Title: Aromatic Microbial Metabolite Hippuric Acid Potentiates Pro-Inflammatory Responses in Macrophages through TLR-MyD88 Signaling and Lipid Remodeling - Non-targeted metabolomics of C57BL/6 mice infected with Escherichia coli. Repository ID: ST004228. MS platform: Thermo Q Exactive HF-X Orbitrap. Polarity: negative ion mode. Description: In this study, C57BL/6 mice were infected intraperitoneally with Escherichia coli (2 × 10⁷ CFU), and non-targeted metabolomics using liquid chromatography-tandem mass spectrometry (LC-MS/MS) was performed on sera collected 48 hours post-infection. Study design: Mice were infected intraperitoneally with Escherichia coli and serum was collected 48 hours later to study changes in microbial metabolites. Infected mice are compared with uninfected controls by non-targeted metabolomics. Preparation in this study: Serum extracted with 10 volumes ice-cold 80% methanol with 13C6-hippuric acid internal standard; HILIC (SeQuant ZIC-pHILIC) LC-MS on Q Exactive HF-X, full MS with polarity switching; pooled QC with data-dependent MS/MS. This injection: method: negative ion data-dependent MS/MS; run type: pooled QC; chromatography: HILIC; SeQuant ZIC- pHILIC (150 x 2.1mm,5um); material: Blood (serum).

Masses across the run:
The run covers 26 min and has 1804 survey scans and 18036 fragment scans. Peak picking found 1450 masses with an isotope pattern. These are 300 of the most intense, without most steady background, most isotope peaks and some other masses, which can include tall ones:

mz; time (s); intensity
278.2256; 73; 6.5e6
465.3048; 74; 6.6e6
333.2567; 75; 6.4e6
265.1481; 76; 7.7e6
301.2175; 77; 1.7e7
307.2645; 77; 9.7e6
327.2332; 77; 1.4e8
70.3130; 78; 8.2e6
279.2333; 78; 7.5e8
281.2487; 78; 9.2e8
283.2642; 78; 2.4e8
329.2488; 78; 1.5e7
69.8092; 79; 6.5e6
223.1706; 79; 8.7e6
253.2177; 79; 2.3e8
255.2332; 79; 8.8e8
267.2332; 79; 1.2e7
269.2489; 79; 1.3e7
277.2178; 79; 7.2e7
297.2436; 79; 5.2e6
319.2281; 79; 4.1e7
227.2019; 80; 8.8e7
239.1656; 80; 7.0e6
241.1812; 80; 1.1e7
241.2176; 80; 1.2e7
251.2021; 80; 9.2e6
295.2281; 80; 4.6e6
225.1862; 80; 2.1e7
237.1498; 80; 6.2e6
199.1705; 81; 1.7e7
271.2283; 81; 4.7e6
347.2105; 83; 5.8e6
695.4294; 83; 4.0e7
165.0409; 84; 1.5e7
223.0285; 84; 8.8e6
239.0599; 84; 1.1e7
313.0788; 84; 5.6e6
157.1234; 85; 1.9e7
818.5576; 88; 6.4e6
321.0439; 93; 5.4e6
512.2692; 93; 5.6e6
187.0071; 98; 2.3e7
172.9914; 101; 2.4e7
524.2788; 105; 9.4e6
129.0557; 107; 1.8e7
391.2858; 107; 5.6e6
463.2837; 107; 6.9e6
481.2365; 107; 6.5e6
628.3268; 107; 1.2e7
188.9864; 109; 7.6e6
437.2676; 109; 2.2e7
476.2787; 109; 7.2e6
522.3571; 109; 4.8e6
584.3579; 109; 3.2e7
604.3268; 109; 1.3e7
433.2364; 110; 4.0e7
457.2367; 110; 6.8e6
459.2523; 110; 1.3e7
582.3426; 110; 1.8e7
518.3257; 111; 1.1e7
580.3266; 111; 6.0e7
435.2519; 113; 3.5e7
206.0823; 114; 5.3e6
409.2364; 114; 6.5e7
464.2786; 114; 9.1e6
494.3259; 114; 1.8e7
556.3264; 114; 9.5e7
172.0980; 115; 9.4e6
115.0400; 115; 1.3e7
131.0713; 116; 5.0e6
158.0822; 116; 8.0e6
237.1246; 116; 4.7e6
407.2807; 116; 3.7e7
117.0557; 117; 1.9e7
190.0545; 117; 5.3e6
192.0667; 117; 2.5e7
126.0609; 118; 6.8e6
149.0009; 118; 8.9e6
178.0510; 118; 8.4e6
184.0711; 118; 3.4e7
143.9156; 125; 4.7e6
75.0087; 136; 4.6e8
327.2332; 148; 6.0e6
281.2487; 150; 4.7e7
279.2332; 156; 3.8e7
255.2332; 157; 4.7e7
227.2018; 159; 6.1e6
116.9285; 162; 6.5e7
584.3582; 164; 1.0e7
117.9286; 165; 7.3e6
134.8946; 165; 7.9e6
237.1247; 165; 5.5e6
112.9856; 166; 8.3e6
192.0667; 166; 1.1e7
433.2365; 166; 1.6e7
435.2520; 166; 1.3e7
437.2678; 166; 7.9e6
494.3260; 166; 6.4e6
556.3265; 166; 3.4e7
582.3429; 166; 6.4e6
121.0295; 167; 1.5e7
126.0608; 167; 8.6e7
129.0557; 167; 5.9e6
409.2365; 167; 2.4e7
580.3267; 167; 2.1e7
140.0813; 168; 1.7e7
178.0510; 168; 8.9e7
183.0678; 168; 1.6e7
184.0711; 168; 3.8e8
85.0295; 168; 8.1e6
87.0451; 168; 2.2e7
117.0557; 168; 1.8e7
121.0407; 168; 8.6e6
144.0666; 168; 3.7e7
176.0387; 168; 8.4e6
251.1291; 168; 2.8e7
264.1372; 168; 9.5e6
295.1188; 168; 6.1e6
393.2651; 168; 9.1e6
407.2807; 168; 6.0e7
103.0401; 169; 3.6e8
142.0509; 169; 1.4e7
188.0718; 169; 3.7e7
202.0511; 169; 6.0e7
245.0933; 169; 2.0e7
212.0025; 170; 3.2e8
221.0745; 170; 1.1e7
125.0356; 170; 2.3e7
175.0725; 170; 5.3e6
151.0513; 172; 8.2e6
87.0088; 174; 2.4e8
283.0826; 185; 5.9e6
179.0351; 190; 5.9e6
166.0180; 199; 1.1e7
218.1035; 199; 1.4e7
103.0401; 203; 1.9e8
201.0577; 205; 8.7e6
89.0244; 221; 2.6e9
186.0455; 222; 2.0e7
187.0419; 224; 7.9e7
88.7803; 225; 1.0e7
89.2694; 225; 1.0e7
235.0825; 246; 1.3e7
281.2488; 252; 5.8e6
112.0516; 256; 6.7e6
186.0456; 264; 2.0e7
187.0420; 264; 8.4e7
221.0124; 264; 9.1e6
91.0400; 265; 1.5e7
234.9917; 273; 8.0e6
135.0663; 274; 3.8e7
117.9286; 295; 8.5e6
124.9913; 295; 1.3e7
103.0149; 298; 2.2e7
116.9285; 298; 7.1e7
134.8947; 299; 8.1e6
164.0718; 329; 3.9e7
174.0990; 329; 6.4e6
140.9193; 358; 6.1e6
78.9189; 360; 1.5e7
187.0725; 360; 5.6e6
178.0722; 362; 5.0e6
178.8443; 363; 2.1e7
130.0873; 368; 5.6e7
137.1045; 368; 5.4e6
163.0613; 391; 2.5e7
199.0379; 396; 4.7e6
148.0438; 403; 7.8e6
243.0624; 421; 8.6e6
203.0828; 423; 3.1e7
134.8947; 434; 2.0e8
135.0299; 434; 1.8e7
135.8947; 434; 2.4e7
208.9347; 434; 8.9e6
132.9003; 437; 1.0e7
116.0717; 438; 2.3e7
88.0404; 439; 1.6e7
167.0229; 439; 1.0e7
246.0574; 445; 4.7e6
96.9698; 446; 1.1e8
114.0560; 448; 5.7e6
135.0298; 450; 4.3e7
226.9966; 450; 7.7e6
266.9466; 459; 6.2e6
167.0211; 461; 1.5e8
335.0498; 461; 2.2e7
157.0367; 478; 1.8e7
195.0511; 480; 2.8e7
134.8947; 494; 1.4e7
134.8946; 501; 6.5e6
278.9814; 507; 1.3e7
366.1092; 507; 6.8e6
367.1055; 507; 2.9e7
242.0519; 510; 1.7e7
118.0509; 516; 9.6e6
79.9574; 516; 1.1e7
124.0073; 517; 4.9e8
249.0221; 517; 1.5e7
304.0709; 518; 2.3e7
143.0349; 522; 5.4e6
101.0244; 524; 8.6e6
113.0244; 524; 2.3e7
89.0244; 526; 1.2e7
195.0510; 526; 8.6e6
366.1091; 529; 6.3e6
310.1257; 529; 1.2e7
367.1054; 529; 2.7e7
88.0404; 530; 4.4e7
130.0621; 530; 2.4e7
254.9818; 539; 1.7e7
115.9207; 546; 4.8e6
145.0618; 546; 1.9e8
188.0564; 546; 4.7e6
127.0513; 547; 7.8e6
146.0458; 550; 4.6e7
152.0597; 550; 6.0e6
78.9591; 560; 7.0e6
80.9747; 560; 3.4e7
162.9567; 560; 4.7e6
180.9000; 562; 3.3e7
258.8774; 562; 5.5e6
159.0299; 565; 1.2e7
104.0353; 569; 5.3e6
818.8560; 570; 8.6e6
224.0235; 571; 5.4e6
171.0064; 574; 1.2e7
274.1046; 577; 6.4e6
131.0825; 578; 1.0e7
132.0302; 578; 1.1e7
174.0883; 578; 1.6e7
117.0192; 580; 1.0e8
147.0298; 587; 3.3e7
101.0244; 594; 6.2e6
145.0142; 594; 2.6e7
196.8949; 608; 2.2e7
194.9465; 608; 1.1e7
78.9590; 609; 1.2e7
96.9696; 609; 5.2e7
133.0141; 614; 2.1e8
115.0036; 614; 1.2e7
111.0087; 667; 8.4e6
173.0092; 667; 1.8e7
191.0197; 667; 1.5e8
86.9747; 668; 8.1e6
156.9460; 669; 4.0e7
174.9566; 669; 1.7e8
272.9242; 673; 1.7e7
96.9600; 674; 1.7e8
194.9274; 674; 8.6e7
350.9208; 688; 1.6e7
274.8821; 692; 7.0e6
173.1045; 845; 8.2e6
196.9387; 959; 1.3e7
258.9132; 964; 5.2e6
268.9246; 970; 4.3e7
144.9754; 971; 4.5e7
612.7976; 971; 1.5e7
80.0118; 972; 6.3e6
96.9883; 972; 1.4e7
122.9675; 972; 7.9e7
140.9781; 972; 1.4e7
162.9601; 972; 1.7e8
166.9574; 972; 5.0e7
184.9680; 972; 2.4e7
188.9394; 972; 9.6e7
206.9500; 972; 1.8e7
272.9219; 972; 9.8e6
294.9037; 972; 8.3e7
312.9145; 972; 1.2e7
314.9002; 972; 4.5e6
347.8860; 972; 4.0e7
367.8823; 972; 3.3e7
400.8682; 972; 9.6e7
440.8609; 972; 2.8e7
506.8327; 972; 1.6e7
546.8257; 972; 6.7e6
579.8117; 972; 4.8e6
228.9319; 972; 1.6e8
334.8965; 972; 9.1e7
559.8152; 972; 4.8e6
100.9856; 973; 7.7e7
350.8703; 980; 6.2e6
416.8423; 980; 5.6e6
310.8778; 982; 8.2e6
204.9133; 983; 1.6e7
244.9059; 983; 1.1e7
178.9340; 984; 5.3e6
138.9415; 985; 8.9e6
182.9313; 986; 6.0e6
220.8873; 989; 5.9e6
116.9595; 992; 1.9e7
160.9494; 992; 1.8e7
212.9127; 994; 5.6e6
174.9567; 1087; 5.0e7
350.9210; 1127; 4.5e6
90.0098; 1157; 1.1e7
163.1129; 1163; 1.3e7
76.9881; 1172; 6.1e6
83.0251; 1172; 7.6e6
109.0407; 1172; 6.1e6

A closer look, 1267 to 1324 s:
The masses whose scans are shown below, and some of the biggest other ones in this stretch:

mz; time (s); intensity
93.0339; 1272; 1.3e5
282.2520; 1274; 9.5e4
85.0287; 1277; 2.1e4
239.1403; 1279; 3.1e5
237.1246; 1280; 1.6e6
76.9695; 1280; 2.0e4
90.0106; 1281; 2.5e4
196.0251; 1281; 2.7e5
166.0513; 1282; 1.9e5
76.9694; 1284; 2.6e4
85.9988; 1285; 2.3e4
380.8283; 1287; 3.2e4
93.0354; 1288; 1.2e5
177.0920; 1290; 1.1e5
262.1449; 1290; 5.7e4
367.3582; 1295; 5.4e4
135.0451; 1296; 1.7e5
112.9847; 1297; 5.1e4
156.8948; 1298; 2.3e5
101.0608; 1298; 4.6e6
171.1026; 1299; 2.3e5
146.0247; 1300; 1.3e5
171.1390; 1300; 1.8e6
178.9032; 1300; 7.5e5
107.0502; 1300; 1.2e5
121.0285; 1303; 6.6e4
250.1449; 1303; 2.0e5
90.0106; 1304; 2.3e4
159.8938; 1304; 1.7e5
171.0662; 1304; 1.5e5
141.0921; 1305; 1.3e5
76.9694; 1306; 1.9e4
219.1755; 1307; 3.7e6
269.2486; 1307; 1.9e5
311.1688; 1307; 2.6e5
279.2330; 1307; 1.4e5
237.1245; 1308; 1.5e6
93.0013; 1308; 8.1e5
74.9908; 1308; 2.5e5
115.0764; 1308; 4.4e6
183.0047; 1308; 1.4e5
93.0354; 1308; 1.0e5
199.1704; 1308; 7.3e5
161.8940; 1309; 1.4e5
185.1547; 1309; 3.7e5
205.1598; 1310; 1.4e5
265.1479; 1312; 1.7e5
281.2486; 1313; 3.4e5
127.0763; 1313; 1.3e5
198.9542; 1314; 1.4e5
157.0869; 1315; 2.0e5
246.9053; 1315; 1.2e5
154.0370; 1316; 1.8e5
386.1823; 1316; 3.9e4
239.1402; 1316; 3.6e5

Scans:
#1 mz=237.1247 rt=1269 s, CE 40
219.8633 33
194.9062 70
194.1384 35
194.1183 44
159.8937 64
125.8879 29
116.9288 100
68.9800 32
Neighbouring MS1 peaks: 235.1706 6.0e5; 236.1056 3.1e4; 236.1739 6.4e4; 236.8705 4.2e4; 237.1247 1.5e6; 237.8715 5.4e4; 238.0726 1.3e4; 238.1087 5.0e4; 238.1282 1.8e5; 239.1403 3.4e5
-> Ion C12H17N2O3-, likely [M-H]- of C12H18N2O3; structure open. Much of the strong signal is not assigned to this ion.

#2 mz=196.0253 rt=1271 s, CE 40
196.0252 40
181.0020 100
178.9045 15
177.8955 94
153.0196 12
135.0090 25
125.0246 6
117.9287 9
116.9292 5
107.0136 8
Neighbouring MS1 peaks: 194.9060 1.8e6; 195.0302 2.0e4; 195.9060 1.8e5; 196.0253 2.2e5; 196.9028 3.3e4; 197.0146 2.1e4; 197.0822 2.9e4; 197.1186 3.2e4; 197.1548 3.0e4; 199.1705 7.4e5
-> Ion C8H6NO5-, likely [M-H]- of C8H7NO5; structure open.
Fragment ions:
- 125.0246 C6H5O3- loss of C2HNO2
- 153.0196 C7H5O4- loss of HNCO
- 196.0252 C8H6NO5- precursor
Chance of each structure for C8H7NO5 [M-H]-:
- 5-Nitrovanillin, COc1cc(C=O)cc([N+](=O)[O-])c1O, p=60%
- (4-hydroxy-3-methoxyphenyl)-nitromethanone, COc1cc(C(=O)[N+](=O)[O-])ccc1O, p=3%
- none of these, p=37%

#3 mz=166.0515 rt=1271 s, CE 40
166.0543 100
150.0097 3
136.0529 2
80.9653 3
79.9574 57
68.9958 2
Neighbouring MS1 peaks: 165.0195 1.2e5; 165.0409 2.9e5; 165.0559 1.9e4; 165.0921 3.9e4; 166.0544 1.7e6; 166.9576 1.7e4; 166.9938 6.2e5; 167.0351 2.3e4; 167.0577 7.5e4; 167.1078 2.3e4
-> Ion C5H12NO3S-, likely [M-H]- of C5H13NO3S; structure open. Class: Organic sulfonic acids and derivatives.
Fragment ions:
- 80.9653 HO3S- loss of C5H11N
- 166.0543 C5H12NO3S- precursor
Chance of each structure for C5H13NO3S [M-H]-:
- 5-aminopentane-1-sulfonic acid, NCCCCCS(=O)(=O)O, p=5%
- 2-(propylamino)ethanesulfonic acid, CCCNCCS(=O)(=O)O, p=5%
- 2-methyl-1-(methylamino)propane-1-sulfonic acid, CNC(C(C)C)S(=O)(=O)O, p=4%
- 3-amino-2-methylbutane-2-sulfonic acid, CC(N)C(C)(C)S(=O)(=O)O, p=4%
- none of these, p=82%

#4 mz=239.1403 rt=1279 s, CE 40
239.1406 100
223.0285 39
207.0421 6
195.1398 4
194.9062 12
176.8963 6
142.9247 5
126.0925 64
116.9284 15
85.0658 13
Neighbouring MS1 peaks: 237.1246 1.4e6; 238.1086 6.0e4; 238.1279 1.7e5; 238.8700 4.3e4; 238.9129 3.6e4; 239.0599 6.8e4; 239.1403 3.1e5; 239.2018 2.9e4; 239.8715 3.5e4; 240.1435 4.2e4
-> Tentative composition C12H19N2O3-.
Fragment ions:
- 85.0658 C5H9O- loss of C7H10N2O2
- 126.0925 C7H12NO- loss of C5H7NO2
- 239.1406 C12H19N2O3- precursor

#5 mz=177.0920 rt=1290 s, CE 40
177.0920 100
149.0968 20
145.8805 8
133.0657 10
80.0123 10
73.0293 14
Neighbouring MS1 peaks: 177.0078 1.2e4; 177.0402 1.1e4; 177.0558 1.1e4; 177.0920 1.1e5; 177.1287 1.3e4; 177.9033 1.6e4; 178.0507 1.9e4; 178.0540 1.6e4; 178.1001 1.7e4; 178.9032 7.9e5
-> Ion C11H13O2-, likely [M-H]- of C11H14O2; structure open.
Fragment ions:
- 73.0293 C3H5O2- loss of C8H8
- 133.0657 C9H9O- loss of C2H4O
- 149.0968 C10H13O- loss of CO
- 177.0920 C11H13O2- precursor

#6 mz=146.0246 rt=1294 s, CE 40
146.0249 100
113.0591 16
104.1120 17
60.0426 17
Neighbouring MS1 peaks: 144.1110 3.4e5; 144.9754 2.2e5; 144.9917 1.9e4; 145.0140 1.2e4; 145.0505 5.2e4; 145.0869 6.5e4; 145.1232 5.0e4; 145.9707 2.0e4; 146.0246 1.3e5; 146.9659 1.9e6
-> Tentative composition C8H4NO2-.

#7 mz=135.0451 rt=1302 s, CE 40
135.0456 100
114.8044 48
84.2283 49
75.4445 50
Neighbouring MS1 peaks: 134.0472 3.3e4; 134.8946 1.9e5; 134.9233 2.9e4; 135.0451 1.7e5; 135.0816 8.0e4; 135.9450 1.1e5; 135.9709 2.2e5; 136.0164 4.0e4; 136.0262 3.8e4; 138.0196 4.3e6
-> Composition C8H7O2-; not identified further. A better scan would help confirm this. The spectrum may be mixed.

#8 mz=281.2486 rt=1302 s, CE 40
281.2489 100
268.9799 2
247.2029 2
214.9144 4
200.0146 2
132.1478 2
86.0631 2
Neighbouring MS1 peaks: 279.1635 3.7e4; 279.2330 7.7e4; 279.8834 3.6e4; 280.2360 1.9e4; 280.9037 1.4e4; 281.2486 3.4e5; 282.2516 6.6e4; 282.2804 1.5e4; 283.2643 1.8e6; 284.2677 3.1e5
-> Tentative composition C18H33O2-.

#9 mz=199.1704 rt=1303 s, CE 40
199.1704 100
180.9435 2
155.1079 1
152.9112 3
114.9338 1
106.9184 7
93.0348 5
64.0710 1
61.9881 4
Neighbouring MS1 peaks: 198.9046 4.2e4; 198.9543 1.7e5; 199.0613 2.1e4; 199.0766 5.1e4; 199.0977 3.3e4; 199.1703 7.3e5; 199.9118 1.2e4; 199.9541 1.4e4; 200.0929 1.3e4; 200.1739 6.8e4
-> Tentative composition C12H23O2-.

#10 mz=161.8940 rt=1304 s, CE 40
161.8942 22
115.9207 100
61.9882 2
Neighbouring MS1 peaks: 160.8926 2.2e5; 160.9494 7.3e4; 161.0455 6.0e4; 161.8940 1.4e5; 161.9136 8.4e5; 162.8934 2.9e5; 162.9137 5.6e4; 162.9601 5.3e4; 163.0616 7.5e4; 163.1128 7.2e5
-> Reads as inorganic or metal-containing ion. The spectrum may be mixed.

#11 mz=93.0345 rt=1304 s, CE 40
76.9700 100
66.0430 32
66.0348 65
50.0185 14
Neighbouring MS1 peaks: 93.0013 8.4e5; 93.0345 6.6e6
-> Tentative composition C6H5O-. Much of the strong signal is not assigned to this ion.

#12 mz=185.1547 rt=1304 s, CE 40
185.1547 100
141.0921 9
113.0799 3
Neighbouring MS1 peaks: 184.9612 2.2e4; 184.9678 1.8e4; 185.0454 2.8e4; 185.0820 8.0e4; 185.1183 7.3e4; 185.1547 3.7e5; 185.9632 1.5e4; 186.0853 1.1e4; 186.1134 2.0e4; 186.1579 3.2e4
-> Ion C11H21O2-, likely [M-H]- of C11H22O2; structure open. A better scan would help confirm this.
Fragment ions:
- 141.0921 C8H13O2- loss of C3H8
- 185.1547 C11H21O2- precursor

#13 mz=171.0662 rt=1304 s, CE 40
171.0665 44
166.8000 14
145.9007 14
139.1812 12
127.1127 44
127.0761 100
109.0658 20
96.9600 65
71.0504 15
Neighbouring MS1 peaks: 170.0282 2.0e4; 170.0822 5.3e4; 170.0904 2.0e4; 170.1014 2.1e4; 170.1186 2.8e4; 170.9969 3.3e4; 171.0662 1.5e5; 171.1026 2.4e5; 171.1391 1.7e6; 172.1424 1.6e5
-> Composition C8H11O4-; not identified further. The spectrum may be mixed.

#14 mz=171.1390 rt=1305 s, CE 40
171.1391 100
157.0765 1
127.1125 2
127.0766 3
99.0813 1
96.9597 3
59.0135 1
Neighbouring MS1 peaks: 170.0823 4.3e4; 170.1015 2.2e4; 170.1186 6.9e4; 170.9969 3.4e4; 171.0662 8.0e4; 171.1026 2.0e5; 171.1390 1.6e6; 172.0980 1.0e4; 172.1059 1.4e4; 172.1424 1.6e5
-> Ion C10H19O2-, likely [M-H]- of C10H20O2; structure open.
Fragment ions:
- 59.0135 C2H3O2- loss of C8H16
- 99.0813 C6H11O- loss of C4H8O
- 127.0766 C7H11O2- loss of C3H8
- 127.1125 C8H15O- loss of C2H4O
- 171.1391 C10H19O2- precursor

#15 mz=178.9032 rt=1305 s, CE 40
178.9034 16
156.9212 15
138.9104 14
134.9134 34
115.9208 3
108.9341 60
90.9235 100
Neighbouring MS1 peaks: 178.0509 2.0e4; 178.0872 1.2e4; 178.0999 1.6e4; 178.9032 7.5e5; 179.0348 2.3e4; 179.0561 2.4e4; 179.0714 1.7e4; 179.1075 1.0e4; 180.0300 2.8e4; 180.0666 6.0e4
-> Reads as inorganic or metal-containing ion.

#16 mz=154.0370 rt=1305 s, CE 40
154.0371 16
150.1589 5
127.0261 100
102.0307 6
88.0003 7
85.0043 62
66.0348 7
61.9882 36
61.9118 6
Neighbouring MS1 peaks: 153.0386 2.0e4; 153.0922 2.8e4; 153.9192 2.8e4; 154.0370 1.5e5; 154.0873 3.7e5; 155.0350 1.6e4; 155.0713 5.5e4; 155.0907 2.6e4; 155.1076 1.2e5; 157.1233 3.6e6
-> Mass differences fit HCN to 127.0261. The spectrum may be mixed.

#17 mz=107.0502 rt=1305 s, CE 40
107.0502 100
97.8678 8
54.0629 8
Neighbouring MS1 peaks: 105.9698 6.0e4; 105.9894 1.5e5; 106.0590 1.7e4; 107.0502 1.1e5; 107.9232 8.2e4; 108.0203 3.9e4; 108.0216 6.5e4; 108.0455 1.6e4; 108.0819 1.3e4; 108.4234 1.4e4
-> Composition C7H7O-; not identified further. Possibly formed in the source.

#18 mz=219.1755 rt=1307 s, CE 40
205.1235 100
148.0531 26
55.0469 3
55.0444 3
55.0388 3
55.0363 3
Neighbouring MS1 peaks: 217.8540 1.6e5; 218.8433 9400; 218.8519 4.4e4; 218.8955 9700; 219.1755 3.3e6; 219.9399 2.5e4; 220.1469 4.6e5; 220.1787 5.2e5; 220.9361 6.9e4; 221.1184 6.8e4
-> Tentative composition C15H23O-. Much of the strong signal is not assigned to this ion.

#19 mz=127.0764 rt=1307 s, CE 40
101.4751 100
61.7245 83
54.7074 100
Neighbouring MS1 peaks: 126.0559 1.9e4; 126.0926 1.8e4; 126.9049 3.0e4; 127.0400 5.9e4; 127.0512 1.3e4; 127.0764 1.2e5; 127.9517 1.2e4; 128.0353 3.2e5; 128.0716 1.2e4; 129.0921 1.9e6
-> Tentative composition C7H11O2-. Possibly formed in the source.

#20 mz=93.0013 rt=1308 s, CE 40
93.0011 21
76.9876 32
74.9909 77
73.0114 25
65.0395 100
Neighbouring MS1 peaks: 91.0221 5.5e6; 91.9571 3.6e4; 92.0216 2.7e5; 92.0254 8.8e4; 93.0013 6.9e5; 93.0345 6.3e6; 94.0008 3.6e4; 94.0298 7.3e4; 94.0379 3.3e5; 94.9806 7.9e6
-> Tentative composition C2H5O2S-. Another ion of the same compound would help confirm this. The spectrum may be mixed.

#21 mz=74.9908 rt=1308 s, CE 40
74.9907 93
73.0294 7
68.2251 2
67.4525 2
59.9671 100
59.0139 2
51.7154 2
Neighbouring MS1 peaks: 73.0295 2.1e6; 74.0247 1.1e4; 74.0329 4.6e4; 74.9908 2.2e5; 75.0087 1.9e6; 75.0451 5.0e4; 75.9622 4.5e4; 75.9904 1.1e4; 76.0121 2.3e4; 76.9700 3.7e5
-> Ion C2H3OS-, likely [M-H]- of C2H4OS; structure open. The spectrum may be mixed.
Chance of each structure for C2H4OS [M-H]-:
- Thioacetic acid, CC(=O)S, p=49%
- none of these, p=51%

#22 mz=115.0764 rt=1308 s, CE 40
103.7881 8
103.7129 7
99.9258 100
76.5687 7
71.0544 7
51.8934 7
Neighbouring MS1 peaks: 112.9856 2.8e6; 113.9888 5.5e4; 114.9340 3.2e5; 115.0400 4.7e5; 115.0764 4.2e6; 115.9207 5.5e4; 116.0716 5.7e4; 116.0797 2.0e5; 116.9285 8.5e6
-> Tentative composition C6H11O2-. Much of the strong signal is not assigned to this ion.

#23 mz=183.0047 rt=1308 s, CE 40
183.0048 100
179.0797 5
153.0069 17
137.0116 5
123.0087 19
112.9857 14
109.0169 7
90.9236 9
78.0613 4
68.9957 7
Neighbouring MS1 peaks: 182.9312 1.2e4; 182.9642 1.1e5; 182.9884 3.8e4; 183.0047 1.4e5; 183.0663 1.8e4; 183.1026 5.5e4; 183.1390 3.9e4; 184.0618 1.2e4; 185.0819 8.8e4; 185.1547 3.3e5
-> Ion C6H3N2O5-, likely [M-H]- of C6H4N2O5; structure open. The spectrum may be mixed.

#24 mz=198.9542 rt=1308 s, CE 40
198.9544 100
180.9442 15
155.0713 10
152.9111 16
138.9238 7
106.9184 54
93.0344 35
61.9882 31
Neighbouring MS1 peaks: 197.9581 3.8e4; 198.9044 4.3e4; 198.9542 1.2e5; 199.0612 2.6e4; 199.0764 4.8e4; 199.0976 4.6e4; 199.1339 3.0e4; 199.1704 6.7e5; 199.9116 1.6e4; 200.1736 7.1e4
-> Mass differences fit C2H6O to 152.9111. The spectrum may be mixed.

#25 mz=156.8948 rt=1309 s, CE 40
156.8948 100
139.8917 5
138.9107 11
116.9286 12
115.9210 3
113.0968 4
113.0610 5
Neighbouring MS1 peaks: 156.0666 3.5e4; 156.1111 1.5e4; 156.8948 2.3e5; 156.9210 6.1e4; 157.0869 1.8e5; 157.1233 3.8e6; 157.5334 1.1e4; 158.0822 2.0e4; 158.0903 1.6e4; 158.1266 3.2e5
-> Reads as inorganic or metal-containing ion. The spectrum may be mixed.

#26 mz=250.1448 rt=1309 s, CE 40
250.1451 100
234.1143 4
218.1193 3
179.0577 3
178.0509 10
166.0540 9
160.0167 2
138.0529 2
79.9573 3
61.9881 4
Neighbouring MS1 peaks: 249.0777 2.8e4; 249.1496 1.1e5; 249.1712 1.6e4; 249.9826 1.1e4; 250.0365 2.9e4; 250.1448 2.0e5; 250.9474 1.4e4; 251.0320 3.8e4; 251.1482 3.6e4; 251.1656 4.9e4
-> Tentative composition C14H20NO3-.
Fragment ions:
- 178.0509 C9H8NO3- loss of C5H12
- 218.1193 C13H16NO2- loss of CH4O
- 234.1143 C13H16NO3- loss of CH4
- 250.1451 C14H20NO3- precursor

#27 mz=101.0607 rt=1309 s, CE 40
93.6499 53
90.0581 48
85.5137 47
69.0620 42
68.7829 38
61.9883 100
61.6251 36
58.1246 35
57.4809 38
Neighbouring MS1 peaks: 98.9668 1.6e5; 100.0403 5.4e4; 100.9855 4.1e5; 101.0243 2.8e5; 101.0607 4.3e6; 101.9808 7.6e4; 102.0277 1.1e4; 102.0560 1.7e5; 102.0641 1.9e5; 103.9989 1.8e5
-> Tentative composition C5H9O2-. Much of the strong signal is not assigned to this ion.

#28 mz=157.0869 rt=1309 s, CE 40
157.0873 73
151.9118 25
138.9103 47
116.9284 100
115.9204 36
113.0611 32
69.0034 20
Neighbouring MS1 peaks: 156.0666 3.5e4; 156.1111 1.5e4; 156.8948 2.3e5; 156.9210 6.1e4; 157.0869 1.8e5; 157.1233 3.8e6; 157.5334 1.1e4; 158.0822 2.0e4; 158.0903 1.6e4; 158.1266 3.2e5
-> Ion C8H13O3-, likely [M-H]- of C8H14O3; structure open. The spectrum may be mixed.

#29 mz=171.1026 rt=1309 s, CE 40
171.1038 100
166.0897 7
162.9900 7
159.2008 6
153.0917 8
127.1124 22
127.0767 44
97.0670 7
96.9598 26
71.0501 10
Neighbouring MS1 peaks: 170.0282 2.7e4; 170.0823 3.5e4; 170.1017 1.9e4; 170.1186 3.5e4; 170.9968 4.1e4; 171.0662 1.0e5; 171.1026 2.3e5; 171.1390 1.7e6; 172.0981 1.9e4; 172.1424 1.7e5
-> Tentative composition C9H15O3-. The spectrum may be mixed.
Fragment ions:
- 71.0501 C4H7O- loss of C5H8O2
- 127.0767 C7H11O2- loss of C2H4O
- 127.1124 C8H15O- loss of CO2
- 153.0917 C9H13O2- loss of H2O
- 171.1038 C9H15O3- precursor

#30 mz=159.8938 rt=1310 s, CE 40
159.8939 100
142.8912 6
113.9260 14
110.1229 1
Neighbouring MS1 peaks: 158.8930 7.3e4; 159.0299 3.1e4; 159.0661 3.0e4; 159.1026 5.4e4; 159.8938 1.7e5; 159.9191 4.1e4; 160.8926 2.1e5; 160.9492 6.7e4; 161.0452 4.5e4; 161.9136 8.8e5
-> Reads as inorganic or metal-containing ion.

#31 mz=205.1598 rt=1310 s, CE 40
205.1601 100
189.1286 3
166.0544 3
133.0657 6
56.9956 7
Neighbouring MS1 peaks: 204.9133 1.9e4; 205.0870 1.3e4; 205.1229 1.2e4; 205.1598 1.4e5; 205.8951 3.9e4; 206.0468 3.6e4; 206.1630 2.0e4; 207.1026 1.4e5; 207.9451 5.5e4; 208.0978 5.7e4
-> Ion C14H21O-, likely [M-H]- of C14H22O; structure open.

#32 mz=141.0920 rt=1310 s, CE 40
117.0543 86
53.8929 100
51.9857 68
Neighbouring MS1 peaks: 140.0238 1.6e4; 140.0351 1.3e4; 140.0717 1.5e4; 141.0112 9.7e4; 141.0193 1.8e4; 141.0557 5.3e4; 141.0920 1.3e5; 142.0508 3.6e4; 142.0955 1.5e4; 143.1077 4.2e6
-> Tentative composition C8H13O2-. Much of the strong signal is not assigned to this ion. The spectrum may be mixed.

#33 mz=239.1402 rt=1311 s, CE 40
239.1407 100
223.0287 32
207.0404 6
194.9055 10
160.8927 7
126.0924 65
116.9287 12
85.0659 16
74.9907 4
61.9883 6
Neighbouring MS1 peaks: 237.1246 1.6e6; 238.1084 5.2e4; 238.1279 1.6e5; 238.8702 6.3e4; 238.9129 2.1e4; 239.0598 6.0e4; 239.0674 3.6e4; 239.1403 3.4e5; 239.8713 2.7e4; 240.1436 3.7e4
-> Tentative composition C12H19N2O3-.
Fragment ions:
- 85.0659 C5H9O- loss of C7H10N2O2
- 126.0924 C7H12NO- loss of C5H7NO2
- 239.1407 C12H19N2O3- precursor

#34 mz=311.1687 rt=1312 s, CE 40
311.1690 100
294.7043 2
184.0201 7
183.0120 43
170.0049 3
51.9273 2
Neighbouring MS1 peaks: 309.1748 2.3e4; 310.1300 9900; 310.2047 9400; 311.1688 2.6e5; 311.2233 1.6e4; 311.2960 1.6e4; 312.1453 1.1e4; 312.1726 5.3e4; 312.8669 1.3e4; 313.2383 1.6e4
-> [M-H]- of C17H28O3S; probably 4-undecylbenzenesulfonic acid, CCCCCCCCCCCc1ccc(S(=O)(=O)O)cc1 or a near isomer. Class: Benzene and substituted derivatives.
Fragment ions:
- 183.0120 C8H7O3S- loss of C9H20
- 184.0201 C8H8O3S-•
- 311.1690 C17H27O3S- precursor

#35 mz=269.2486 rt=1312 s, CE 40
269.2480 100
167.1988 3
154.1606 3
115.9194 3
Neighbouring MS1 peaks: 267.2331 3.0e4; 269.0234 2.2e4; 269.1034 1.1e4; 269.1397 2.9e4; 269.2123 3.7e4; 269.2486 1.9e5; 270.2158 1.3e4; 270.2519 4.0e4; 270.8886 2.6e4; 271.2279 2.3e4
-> Tentative composition C17H33O2-.

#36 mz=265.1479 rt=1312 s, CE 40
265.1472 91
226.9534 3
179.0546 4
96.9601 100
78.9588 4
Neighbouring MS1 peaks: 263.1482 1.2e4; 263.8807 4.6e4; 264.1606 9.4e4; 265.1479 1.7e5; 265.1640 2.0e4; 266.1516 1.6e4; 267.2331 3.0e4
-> Ion C12H25O4S-, likely [M-H]- of C12H26O4S; structure open. Class: Organic sulfuric acids and derivatives.
Fragment ions:
- 96.9601 HO4S- loss of C12H24
- 265.1472 C12H25O4S- precursor

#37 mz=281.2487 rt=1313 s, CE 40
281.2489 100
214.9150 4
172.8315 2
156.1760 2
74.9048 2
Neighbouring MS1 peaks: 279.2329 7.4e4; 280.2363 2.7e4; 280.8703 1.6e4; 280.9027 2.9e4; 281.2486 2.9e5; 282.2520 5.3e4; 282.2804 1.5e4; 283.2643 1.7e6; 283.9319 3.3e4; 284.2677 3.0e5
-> Composition C18H33O2-; not identified further.

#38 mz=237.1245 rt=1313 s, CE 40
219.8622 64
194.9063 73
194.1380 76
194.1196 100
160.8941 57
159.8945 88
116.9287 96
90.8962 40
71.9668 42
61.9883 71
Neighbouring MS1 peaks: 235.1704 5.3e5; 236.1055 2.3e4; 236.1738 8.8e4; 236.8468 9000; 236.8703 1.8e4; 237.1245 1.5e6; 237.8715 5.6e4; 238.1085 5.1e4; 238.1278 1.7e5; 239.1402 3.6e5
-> Composition C12H17N2O3-; not identified further. Much of the strong signal is not assigned to this ion.

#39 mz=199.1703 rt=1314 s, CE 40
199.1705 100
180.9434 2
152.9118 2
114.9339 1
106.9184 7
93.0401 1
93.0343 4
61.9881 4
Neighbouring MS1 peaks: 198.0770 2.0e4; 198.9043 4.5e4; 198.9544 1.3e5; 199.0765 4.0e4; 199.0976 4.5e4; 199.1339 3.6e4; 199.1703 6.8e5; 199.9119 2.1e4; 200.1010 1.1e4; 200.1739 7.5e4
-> Tentative composition C12H23O2-.

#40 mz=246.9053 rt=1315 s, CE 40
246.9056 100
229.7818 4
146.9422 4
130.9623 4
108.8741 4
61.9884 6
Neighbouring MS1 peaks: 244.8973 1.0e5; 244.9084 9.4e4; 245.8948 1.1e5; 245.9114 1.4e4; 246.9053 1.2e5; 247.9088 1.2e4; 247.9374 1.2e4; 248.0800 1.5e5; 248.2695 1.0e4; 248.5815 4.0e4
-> Reads as inorganic or metal-containing ion.

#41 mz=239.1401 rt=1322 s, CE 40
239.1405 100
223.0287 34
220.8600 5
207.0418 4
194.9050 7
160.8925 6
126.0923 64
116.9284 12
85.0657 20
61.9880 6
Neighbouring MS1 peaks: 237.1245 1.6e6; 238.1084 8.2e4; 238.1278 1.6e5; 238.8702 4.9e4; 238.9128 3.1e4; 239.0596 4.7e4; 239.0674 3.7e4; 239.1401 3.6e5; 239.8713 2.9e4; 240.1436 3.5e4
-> Tentative composition C12H19N2O3-.
Fragment ions:
- 85.0657 C5H9O- loss of C7H10N2O2
- 126.0923 C7H12NO- loss of C5H7NO2
- 239.1405 C12H19N2O3- precursor

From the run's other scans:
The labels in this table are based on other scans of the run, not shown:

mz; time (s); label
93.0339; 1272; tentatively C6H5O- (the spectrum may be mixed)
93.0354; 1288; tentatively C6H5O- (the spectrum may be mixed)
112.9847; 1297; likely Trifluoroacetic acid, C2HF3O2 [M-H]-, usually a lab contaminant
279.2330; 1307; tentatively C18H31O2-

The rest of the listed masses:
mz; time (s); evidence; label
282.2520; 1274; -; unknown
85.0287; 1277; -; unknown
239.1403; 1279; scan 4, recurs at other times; tentatively C12H19N2O3- (perhaps background, or a peak's tail)
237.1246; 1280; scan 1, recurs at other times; probably C12H18N2O3 [M-H]- (the spectrum may be mixed) (perhaps background, or a peak's tail)
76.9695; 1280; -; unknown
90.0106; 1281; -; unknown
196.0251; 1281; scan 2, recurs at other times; probably C8H7NO5 [M-H]- (perhaps background, or a peak's tail)
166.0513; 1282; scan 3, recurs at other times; probably C5H13NO3S [M-H]- (perhaps background, or a peak's tail)
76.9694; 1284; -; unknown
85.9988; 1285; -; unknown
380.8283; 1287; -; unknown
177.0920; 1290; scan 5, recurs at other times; probably C11H14O2 [M-H]- (perhaps background, or a peak's tail)
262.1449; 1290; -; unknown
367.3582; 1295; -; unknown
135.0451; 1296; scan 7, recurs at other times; probably C8H7O2- (the spectrum may be mixed) (perhaps background, or a peak's tail)
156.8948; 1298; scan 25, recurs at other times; probably an inorganic or metal-containing ion (perhaps background, or a peak's tail)
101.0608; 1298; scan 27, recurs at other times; tentatively C5H9O2- (the spectrum may be mixed) (perhaps background, or a peak's tail)
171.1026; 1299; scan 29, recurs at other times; tentatively C9H15O3- (the spectrum may be mixed) (perhaps background, or a peak's tail)
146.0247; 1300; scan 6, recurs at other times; tentatively C8H4NO2- (perhaps background, or a peak's tail)
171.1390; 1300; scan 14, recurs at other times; probably C10H20O2 [M-H]- (perhaps background, or a peak's tail)
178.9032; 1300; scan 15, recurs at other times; probably an inorganic or metal-containing ion (perhaps background, or a peak's tail)
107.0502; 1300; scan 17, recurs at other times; probably C7H7O- (perhaps background, or a peak's tail)
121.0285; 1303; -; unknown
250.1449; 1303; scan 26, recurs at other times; tentatively C14H20NO3- (perhaps background, or a peak's tail)
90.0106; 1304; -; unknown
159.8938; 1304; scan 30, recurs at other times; probably an inorganic or metal-containing ion (perhaps background, or a peak's tail)
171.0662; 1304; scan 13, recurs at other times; probably C8H11O4- (the spectrum may be mixed) (perhaps background, or a peak's tail)
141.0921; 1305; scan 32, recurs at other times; tentatively C8H13O2- (the spectrum may be mixed) (perhaps background, or a peak's tail)
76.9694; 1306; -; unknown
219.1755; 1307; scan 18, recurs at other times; tentatively C15H23O- (the spectrum may be mixed) (perhaps background, or a peak's tail)
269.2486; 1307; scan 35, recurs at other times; tentatively C17H33O2- (perhaps background, or a peak's tail)
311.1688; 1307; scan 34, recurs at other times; likely 4-undecylbenzenesulfonic acid or an isomer, C17H28O3S [M-H]-, usually a lab contaminant (perhaps background, or a peak's tail)
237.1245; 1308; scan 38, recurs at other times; probably C12H17N2O3- (the spectrum may be mixed) (perhaps background, or a peak's tail)
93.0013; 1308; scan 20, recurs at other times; tentatively C2H5O2S- (the spectrum may be mixed) (perhaps background, or a peak's tail)
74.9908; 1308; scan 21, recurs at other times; probably C2H4OS [M-H]- (the spectrum may be mixed) (perhaps background, or a peak's tail)
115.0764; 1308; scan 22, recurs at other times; tentatively C6H11O2- (the spectrum may be mixed) (perhaps background, or a peak's tail)
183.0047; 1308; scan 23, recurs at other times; probably C6H4N2O5 [M-H]- (the spectrum may be mixed) (perhaps background, or a peak's tail)
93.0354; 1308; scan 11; tentatively C6H5O- (the spectrum may be mixed)
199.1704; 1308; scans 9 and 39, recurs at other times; tentatively C12H23O2- (perhaps background, or a peak's tail)
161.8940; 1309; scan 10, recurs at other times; probably an inorganic or metal-containing ion (perhaps background, or a peak's tail)
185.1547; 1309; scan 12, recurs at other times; probably C11H22O2 [M-H]- (perhaps background, or a peak's tail)
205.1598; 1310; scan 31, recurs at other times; probably C14H22O [M-H]- (perhaps background, or a peak's tail)
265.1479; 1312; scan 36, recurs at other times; probably C12H26O4S [M-H]- (perhaps background, or a peak's tail)
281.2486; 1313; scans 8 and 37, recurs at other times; tentatively C18H33O2- (perhaps background, or a peak's tail)
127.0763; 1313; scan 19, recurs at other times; tentatively C7H11O2- (perhaps background, or a peak's tail)
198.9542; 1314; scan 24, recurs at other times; unknown (perhaps background, or a peak's tail)
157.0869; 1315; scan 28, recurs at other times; probably C8H14O3 [M-H]- (the spectrum may be mixed) (perhaps background, or a peak's tail)
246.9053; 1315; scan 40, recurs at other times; probably an inorganic or metal-containing ion (perhaps background, or a peak's tail)
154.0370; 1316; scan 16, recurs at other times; unknown (perhaps background, or a peak's tail)
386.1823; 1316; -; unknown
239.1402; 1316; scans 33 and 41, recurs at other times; tentatively C12H19N2O3- (perhaps background, or a peak's tail)